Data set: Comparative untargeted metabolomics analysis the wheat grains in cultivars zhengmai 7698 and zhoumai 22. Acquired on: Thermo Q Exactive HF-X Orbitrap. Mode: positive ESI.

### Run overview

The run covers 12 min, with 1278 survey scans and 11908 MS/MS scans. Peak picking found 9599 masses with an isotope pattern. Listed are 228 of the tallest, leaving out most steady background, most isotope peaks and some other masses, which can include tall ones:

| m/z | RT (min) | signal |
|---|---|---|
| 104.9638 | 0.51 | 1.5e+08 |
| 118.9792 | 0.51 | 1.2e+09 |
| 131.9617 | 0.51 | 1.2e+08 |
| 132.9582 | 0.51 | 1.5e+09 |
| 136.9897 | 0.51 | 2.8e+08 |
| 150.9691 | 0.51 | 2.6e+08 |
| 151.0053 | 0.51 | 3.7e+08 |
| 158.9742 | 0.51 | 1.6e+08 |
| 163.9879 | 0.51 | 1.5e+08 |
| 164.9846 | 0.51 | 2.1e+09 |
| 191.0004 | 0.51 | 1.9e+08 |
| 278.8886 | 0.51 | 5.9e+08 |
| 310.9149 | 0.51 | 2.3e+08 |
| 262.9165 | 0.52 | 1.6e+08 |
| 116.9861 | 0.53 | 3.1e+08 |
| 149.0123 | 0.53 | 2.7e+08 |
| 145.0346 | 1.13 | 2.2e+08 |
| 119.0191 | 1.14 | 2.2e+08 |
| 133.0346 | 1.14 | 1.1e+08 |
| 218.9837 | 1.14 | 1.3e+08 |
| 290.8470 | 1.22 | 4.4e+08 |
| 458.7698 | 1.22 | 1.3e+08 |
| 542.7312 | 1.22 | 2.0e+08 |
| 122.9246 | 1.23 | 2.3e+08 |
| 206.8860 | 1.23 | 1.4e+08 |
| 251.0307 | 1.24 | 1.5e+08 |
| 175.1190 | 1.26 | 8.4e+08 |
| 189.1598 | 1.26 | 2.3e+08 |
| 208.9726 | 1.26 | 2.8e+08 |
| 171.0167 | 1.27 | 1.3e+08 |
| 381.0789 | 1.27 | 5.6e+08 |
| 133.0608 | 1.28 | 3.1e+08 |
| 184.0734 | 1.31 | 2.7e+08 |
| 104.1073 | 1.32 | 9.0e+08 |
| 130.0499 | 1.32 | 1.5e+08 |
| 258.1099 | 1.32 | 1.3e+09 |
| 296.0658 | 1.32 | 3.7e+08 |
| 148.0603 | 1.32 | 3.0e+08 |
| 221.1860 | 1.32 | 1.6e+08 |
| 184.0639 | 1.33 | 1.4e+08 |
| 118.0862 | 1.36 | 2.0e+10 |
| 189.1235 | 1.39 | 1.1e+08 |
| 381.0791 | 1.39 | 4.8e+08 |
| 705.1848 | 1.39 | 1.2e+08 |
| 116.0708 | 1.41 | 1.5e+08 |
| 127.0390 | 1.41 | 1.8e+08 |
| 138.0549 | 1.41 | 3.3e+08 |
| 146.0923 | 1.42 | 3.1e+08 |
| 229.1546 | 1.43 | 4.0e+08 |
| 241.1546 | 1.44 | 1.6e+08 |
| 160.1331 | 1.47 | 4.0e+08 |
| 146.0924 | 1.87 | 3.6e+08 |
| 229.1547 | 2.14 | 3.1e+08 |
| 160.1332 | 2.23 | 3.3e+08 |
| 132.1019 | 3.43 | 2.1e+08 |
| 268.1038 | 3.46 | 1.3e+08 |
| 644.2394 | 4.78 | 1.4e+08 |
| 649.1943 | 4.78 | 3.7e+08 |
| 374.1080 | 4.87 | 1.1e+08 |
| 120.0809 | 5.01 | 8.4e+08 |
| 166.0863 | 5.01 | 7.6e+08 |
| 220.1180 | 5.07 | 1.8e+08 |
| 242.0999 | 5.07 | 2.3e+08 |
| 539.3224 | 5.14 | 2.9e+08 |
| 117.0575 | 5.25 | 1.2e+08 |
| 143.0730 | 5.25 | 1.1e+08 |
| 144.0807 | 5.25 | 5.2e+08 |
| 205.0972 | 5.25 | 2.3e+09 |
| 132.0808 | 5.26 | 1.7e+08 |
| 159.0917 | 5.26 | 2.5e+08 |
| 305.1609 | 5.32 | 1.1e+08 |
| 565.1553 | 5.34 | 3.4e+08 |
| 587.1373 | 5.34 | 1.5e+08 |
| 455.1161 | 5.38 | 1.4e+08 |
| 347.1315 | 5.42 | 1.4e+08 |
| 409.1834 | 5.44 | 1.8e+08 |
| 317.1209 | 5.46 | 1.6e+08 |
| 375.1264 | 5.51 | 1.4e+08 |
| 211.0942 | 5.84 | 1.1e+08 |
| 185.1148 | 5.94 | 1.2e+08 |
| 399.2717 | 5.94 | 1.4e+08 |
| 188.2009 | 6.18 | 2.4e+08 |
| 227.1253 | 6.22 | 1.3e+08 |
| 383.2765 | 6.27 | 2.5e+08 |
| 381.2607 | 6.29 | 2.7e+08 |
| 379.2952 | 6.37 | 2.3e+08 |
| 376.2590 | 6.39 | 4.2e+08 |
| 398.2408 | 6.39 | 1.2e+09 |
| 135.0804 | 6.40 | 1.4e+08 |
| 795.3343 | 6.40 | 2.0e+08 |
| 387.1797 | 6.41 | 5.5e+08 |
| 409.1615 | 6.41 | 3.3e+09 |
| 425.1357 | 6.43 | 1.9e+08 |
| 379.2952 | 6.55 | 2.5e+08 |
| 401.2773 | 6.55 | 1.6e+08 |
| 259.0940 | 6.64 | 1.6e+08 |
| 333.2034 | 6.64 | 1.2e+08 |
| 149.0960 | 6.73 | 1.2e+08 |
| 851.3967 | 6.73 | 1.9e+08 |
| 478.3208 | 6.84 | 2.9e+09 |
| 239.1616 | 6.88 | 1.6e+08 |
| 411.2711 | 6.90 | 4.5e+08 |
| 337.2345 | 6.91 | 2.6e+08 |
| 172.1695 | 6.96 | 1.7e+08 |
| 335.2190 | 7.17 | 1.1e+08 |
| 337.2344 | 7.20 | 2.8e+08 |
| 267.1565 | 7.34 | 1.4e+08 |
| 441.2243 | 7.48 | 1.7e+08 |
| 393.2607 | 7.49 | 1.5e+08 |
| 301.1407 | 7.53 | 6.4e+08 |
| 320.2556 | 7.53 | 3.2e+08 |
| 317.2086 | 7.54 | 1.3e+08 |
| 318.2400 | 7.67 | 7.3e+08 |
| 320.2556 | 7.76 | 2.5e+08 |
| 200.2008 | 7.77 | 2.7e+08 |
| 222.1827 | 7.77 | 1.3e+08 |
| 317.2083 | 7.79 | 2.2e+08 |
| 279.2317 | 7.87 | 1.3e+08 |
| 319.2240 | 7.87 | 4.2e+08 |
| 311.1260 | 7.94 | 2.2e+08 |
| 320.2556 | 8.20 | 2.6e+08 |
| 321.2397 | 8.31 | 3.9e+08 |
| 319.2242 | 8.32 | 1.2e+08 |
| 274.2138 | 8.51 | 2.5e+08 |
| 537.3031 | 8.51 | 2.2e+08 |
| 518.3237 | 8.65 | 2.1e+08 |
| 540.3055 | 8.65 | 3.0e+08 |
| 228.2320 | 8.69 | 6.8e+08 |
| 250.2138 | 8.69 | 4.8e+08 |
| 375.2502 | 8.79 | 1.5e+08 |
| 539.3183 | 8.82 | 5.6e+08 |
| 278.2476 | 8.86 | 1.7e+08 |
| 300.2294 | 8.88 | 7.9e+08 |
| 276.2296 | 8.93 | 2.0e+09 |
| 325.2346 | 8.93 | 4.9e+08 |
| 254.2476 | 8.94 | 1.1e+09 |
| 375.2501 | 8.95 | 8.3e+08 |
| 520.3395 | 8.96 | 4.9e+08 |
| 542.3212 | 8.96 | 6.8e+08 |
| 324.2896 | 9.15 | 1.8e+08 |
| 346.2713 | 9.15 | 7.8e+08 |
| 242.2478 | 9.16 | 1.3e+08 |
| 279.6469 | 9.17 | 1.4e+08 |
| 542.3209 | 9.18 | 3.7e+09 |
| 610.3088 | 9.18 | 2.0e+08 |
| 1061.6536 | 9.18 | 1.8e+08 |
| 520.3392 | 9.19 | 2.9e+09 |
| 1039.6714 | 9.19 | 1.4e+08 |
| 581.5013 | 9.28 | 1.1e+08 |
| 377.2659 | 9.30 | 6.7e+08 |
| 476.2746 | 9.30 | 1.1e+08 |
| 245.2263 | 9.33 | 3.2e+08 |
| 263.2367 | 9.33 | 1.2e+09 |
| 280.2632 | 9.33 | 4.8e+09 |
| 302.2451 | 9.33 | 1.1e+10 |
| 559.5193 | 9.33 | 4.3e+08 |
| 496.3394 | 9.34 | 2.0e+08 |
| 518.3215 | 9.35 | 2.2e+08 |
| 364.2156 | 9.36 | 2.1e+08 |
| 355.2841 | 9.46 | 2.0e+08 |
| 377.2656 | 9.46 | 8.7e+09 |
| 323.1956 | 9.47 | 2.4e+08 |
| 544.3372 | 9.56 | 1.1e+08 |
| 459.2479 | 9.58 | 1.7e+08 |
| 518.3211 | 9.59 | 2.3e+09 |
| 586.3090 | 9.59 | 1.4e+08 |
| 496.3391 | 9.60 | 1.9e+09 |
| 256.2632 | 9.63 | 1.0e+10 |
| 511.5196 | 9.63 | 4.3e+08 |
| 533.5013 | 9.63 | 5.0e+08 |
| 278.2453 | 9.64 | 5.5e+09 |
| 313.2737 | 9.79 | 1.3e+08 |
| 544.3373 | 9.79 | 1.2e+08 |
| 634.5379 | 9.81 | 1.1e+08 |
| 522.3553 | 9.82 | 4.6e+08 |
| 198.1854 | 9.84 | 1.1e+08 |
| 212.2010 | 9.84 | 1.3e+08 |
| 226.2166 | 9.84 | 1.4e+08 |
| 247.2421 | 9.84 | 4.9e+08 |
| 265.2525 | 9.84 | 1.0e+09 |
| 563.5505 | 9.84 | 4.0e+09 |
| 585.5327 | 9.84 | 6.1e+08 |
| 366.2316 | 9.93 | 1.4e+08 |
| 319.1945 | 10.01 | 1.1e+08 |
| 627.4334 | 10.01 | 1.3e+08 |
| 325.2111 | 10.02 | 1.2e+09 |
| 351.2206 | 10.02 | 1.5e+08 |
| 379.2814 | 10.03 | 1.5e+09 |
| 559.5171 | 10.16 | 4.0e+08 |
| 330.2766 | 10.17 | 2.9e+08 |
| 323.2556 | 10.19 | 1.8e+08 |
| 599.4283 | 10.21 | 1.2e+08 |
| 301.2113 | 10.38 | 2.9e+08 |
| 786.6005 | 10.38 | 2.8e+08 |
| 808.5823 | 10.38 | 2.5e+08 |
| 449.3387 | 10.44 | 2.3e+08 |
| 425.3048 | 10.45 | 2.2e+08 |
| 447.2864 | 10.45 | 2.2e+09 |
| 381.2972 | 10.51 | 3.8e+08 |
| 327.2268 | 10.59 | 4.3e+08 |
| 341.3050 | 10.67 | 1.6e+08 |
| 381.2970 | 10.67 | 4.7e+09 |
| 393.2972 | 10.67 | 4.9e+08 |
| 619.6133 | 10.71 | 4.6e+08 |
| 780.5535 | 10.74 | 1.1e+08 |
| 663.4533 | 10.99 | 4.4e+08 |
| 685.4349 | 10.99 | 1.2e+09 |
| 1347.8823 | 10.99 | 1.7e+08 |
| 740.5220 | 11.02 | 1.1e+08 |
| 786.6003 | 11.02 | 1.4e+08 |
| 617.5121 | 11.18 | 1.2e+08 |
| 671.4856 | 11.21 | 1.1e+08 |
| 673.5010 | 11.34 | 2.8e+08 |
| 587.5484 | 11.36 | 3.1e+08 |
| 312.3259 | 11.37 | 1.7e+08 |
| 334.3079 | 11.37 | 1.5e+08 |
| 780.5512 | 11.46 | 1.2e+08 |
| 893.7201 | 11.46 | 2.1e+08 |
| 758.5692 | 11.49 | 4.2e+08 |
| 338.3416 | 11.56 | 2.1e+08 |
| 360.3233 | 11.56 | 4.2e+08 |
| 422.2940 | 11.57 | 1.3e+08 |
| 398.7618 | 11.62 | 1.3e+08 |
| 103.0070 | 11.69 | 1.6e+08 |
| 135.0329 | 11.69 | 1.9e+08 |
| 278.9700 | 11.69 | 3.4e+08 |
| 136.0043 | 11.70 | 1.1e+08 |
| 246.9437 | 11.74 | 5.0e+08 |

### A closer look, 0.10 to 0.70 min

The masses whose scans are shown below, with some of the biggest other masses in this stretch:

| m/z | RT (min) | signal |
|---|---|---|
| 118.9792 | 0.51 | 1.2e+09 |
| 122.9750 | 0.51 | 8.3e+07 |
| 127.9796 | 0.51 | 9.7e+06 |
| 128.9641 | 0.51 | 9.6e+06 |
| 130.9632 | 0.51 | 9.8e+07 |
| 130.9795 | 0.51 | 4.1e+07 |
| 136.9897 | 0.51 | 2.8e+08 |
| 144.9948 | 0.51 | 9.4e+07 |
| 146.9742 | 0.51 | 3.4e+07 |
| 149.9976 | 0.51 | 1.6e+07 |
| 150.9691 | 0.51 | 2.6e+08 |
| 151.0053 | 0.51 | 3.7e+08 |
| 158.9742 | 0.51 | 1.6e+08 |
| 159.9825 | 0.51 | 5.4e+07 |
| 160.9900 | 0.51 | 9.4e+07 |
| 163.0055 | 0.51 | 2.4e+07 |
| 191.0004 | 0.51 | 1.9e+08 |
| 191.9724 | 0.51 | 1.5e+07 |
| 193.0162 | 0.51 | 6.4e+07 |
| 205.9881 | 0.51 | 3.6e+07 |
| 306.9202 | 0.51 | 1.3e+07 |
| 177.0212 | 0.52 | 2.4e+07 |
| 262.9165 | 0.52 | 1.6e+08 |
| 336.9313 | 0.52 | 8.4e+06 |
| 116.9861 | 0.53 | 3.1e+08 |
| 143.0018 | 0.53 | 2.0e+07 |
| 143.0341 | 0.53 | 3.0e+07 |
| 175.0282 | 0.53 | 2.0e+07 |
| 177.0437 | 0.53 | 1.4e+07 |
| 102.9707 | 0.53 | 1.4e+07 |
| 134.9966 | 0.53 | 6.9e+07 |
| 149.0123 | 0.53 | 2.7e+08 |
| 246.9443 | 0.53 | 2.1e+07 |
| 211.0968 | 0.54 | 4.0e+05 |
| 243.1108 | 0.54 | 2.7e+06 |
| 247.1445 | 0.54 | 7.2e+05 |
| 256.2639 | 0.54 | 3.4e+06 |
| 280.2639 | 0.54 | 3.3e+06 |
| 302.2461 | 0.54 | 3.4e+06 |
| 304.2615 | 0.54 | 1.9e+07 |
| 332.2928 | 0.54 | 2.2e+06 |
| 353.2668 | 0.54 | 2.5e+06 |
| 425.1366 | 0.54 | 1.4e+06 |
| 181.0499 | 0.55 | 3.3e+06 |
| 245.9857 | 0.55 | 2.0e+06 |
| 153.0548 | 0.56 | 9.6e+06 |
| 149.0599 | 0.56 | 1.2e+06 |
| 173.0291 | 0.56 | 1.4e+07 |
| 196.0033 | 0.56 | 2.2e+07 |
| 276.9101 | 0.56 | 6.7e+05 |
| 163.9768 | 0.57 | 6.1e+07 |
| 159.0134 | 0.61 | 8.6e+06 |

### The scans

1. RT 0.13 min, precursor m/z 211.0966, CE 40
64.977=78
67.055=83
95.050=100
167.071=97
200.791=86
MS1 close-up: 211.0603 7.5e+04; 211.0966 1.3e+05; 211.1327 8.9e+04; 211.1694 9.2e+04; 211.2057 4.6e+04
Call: Ion formula C11H15O4+; adduct and structure open. Estimated probability 0.99.
Assigned peaks: 167.071 = C9H11O3+ (loss of C2H4O); 95.050 = C6H7O+; 67.055 = C5H7+

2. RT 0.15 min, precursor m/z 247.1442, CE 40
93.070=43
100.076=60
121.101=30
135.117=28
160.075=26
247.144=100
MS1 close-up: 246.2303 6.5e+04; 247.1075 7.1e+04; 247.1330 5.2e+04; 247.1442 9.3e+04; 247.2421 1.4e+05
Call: Best ion formula, uncertain: C14H19N2O2+. Estimated probability 0.78. The spectrum may be mixed.
Assigned peaks: 247.144 = precursor; 160.075 = C10H10NO+ (loss of C4H9NO); 135.117 = C10H15+; 121.101 = C9H13+; 100.076 = C5H10NO+; 93.070 = C7H9+

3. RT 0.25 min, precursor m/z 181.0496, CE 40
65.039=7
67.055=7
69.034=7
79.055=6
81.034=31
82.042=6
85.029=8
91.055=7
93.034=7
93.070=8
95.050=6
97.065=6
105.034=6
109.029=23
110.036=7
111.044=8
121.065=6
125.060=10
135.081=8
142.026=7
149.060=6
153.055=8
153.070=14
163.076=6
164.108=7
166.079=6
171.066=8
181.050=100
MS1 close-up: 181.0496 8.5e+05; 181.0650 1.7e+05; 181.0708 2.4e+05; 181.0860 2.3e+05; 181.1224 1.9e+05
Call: Ion formula C9H9O4+; adduct and structure open. Estimated probability 1.00.
Assigned peaks: 181.050 = precursor; 153.055 = C8H9O3+ (loss of CO); 142.026 = C6H6O4+•; 125.060 = C7H9O2+ (loss of C2O2); 111.044 = C6H7O2+ (loss of C3H2O2); 110.036 = C6H6O2+•; 109.029 = C6H5O2+ (loss of C3H4O2); 105.034 = C7H5O+ (loss of C2H4O3); 97.065 = C6H9O+ (loss of C3O3); 95.050 = C6H7O+ (loss of C3H2O3); 93.070 = C7H9+ (loss of C2O4); 93.034 = C6H5O+ (loss of C3H4O3); 91.055 = C7H7+ (loss of C2H2O4); 85.029 = C4H5O2+ (loss of C5H4O2); 81.034 = C5H5O+; 79.055 = C6H7+; 69.034 = C4H5O+; 67.055 = C5H7+; 65.039 = C5H5+

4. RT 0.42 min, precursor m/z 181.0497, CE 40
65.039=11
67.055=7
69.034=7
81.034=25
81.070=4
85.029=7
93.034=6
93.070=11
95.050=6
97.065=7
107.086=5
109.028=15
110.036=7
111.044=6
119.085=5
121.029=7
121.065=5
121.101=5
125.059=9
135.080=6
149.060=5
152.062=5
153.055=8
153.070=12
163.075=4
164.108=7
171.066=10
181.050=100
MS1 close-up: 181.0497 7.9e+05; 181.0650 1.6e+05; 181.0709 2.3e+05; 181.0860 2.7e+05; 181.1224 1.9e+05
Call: Ion formula C9H9O4+; adduct and structure open. Estimated probability 1.00.
Assigned peaks: 181.050 = precursor; 153.055 = C8H9O3+ (loss of CO); 125.059 = C7H9O2+ (loss of C2O2); 121.029 = C7H5O2+ (loss of C2H4O2); 111.044 = C6H7O2+ (loss of C3H2O2); 110.036 = C6H6O2+•; 109.028 = C6H5O2+ (loss of C3H4O2); 97.065 = C6H9O+ (loss of C3O3); 95.050 = C6H7O+ (loss of C3H2O3); 93.070 = C7H9+ (loss of C2O4); 93.034 = C6H5O+ (loss of C3H4O3); 85.029 = C4H5O2+ (loss of C5H4O2); 81.070 = C6H9+ (loss of C3O4); 81.034 = C5H5O+; 69.034 = C4H5O+; 67.055 = C5H7+; 65.039 = C5H5+

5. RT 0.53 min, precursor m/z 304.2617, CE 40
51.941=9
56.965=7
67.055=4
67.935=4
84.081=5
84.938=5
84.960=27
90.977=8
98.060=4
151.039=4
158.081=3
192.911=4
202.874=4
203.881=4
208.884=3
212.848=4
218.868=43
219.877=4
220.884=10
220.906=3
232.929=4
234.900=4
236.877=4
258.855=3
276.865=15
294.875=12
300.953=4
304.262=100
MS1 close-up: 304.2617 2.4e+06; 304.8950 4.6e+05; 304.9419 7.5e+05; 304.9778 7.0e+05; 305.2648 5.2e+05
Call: Fragments with one fitting formula: 98.060 C5H8NO+, 84.081 C5H10N+, 67.055 C5H7+. The spectrum may be mixed.

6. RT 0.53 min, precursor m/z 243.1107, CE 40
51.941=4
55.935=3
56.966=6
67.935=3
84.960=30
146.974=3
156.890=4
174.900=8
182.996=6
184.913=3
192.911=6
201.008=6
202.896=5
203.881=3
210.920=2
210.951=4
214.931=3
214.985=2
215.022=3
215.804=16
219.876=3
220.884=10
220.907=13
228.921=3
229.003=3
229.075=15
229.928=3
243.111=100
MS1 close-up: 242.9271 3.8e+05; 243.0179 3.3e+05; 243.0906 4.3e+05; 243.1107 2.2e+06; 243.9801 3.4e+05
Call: Ion formula C12H16N2NaO2+; adduct and structure open. This ion alone may not settle the call.

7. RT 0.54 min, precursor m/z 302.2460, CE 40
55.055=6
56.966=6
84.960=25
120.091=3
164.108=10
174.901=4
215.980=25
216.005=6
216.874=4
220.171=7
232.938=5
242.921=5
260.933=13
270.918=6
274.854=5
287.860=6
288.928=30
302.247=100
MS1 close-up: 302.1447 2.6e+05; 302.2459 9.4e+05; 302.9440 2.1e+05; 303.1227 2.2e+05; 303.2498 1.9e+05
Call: Best ion formula, uncertain: C18H33NNaO+. This ion alone may not settle the call.

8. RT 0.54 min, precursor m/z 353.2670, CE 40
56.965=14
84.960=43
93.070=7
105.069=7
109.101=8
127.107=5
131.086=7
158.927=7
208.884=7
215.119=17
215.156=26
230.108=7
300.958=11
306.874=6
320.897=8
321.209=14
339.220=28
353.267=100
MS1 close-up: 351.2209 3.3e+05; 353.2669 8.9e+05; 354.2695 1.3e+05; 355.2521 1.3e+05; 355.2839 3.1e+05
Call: Best ion formula, uncertain: C19H38NaO4+. This ion alone may not settle the call. Some main peaks are unassigned, so the spectrum may be mixed.

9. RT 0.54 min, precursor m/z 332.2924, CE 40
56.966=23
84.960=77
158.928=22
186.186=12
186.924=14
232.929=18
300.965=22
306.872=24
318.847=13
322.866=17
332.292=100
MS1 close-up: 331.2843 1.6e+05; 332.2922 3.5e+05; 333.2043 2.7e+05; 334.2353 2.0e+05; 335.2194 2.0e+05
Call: Best ion formula, uncertain: C20H39NNaO+. This ion alone may not settle the call. Some main peaks are unassigned, so the spectrum may be mixed.

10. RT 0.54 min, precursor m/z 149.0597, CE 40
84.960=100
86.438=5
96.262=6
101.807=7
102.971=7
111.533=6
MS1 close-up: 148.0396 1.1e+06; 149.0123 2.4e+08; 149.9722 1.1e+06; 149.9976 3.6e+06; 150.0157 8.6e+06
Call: Reads as inorganic or metal-containing ion. A better scan would help confirm this. Estimated probability 0.74. The spectrum may be mixed.

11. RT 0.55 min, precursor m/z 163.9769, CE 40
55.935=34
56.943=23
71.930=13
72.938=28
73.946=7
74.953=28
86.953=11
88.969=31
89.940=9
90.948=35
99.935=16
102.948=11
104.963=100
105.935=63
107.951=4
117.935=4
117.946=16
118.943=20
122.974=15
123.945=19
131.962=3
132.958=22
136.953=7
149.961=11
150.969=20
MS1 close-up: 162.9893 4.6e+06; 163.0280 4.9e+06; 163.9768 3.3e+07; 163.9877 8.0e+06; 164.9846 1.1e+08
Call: Reads as inorganic or metal-containing ion. Estimated probability 0.80.

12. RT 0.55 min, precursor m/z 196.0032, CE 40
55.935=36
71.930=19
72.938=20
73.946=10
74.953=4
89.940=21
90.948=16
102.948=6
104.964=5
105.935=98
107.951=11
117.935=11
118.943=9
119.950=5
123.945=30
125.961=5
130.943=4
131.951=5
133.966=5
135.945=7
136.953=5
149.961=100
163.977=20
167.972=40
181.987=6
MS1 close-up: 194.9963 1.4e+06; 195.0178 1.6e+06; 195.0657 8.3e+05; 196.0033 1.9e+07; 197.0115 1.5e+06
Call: Reads as inorganic or metal-containing ion. Estimated probability 0.80.

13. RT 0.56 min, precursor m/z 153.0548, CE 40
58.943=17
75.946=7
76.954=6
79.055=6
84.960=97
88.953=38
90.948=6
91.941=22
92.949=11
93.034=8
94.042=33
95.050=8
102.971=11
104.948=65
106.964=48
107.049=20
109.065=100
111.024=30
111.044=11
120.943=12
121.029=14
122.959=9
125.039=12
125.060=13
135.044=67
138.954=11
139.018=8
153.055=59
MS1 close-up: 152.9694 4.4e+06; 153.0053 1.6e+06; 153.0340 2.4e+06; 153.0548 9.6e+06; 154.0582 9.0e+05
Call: Ion C8H9O3+, likely [M+H]+ of C8H8O3; structure open. Some main peaks are unassigned, so the spectrum may be mixed. The spectrum may be mixed.

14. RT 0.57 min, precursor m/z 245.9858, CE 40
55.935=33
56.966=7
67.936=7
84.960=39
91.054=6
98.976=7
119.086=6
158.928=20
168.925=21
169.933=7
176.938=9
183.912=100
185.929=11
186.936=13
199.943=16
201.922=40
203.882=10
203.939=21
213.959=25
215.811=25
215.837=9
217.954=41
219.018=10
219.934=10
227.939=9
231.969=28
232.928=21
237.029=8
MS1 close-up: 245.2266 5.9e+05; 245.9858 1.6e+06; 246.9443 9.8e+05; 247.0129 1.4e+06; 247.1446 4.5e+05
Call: Reads as inorganic or metal-containing ion. Estimated probability 0.80.

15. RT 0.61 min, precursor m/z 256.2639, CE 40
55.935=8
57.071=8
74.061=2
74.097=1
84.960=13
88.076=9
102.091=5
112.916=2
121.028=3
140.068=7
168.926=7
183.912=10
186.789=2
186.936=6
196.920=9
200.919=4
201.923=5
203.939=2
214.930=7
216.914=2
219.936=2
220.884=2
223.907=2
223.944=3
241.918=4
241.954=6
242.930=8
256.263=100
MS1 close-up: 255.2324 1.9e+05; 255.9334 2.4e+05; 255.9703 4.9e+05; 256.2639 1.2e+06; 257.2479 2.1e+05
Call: Best ion formula, uncertain: C16H34NO+.

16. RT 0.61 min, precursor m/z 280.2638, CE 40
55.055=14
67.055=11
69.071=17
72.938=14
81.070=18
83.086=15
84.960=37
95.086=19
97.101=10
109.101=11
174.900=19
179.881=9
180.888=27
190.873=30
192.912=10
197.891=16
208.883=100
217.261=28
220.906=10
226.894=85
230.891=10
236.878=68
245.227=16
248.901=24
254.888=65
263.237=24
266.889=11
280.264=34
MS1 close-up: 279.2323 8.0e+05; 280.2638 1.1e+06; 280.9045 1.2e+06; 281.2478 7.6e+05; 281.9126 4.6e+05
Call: Ion formula C18H34NO+; adduct and structure open. A better scan would help confirm this. Some main peaks are unassigned, so the spectrum may be mixed. The spectrum may be mixed.

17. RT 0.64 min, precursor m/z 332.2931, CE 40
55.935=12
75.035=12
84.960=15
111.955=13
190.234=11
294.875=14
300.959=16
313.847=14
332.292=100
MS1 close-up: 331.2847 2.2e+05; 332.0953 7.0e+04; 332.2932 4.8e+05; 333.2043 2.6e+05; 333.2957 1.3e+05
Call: Best ion formula, uncertain: C20H39NNaO+. This ion alone may not settle the call.

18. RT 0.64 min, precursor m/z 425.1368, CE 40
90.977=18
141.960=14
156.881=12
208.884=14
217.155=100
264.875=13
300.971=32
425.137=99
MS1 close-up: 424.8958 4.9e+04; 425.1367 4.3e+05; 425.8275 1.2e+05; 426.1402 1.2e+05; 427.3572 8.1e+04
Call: Best ion formula, uncertain: C22H26KO6+. This ion alone may not settle the call. Some main peaks are unassigned, so the spectrum may be mixed.

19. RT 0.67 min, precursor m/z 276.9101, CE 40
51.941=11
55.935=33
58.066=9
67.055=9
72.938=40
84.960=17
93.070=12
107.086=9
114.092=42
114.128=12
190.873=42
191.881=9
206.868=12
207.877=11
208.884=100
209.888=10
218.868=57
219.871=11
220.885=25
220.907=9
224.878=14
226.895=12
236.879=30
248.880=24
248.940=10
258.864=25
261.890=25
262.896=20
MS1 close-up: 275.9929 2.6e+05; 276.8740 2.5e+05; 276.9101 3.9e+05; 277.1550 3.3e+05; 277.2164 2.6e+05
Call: Reads as inorganic or metal-containing ion. Estimated probability 0.80. The spectrum may be mixed.

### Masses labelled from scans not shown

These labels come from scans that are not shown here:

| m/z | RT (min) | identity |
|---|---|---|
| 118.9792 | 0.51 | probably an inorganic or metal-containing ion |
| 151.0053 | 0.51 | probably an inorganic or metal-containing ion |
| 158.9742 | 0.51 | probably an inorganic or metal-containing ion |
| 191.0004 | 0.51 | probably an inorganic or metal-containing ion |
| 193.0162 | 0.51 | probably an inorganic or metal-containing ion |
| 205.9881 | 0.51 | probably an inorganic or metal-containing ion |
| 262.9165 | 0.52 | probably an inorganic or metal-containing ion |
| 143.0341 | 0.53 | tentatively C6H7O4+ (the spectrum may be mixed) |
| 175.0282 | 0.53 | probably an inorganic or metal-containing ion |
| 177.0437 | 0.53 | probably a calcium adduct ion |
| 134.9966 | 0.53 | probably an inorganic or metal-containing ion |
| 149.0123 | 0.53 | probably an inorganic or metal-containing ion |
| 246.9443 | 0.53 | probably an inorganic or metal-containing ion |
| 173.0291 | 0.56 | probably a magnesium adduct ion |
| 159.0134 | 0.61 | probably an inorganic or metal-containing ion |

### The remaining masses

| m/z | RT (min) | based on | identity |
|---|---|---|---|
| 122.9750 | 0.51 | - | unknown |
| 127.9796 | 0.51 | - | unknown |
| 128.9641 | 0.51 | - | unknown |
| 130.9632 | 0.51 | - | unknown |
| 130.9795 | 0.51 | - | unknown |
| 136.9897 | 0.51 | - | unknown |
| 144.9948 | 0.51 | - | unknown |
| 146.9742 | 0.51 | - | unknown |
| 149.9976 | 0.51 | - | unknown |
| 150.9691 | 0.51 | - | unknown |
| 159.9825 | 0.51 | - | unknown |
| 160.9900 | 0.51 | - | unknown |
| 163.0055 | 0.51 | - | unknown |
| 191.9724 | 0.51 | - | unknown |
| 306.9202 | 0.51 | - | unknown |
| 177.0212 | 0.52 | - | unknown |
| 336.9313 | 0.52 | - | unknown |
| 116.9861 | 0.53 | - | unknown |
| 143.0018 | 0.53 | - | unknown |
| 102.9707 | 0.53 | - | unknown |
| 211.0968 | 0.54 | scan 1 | C11H15O4+ |
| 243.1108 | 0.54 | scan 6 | probably C12H16N2NaO2+ |
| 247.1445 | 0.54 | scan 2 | tentatively C14H19N2O2+ (the spectrum may be mixed) |
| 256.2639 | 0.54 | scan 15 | tentatively C16H34NO+ |
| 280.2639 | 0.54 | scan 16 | probably C18H34NO+ (the spectrum may be mixed) |
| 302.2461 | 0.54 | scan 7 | tentatively C18H33NNaO+ |
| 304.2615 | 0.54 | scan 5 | unknown |
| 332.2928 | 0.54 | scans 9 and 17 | tentatively C20H39NNaO+ (the spectrum may be mixed) |
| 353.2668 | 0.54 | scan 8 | tentatively C19H38NaO4+ (the spectrum may be mixed) |
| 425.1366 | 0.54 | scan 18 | tentatively C22H26KO6+ (the spectrum may be mixed) |
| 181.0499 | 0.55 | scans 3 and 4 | C9H9O4+ |
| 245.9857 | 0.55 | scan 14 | probably an inorganic or metal-containing ion |
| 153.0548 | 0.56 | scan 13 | probably C8H8O3 [M+H]+ (the spectrum may be mixed) |
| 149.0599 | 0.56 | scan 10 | probably an inorganic or metal-containing ion |
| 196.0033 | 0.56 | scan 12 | probably an inorganic or metal-containing ion |
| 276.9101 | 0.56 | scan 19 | probably an inorganic or metal-containing ion |
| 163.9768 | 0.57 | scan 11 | probably an inorganic or metal-containing ion |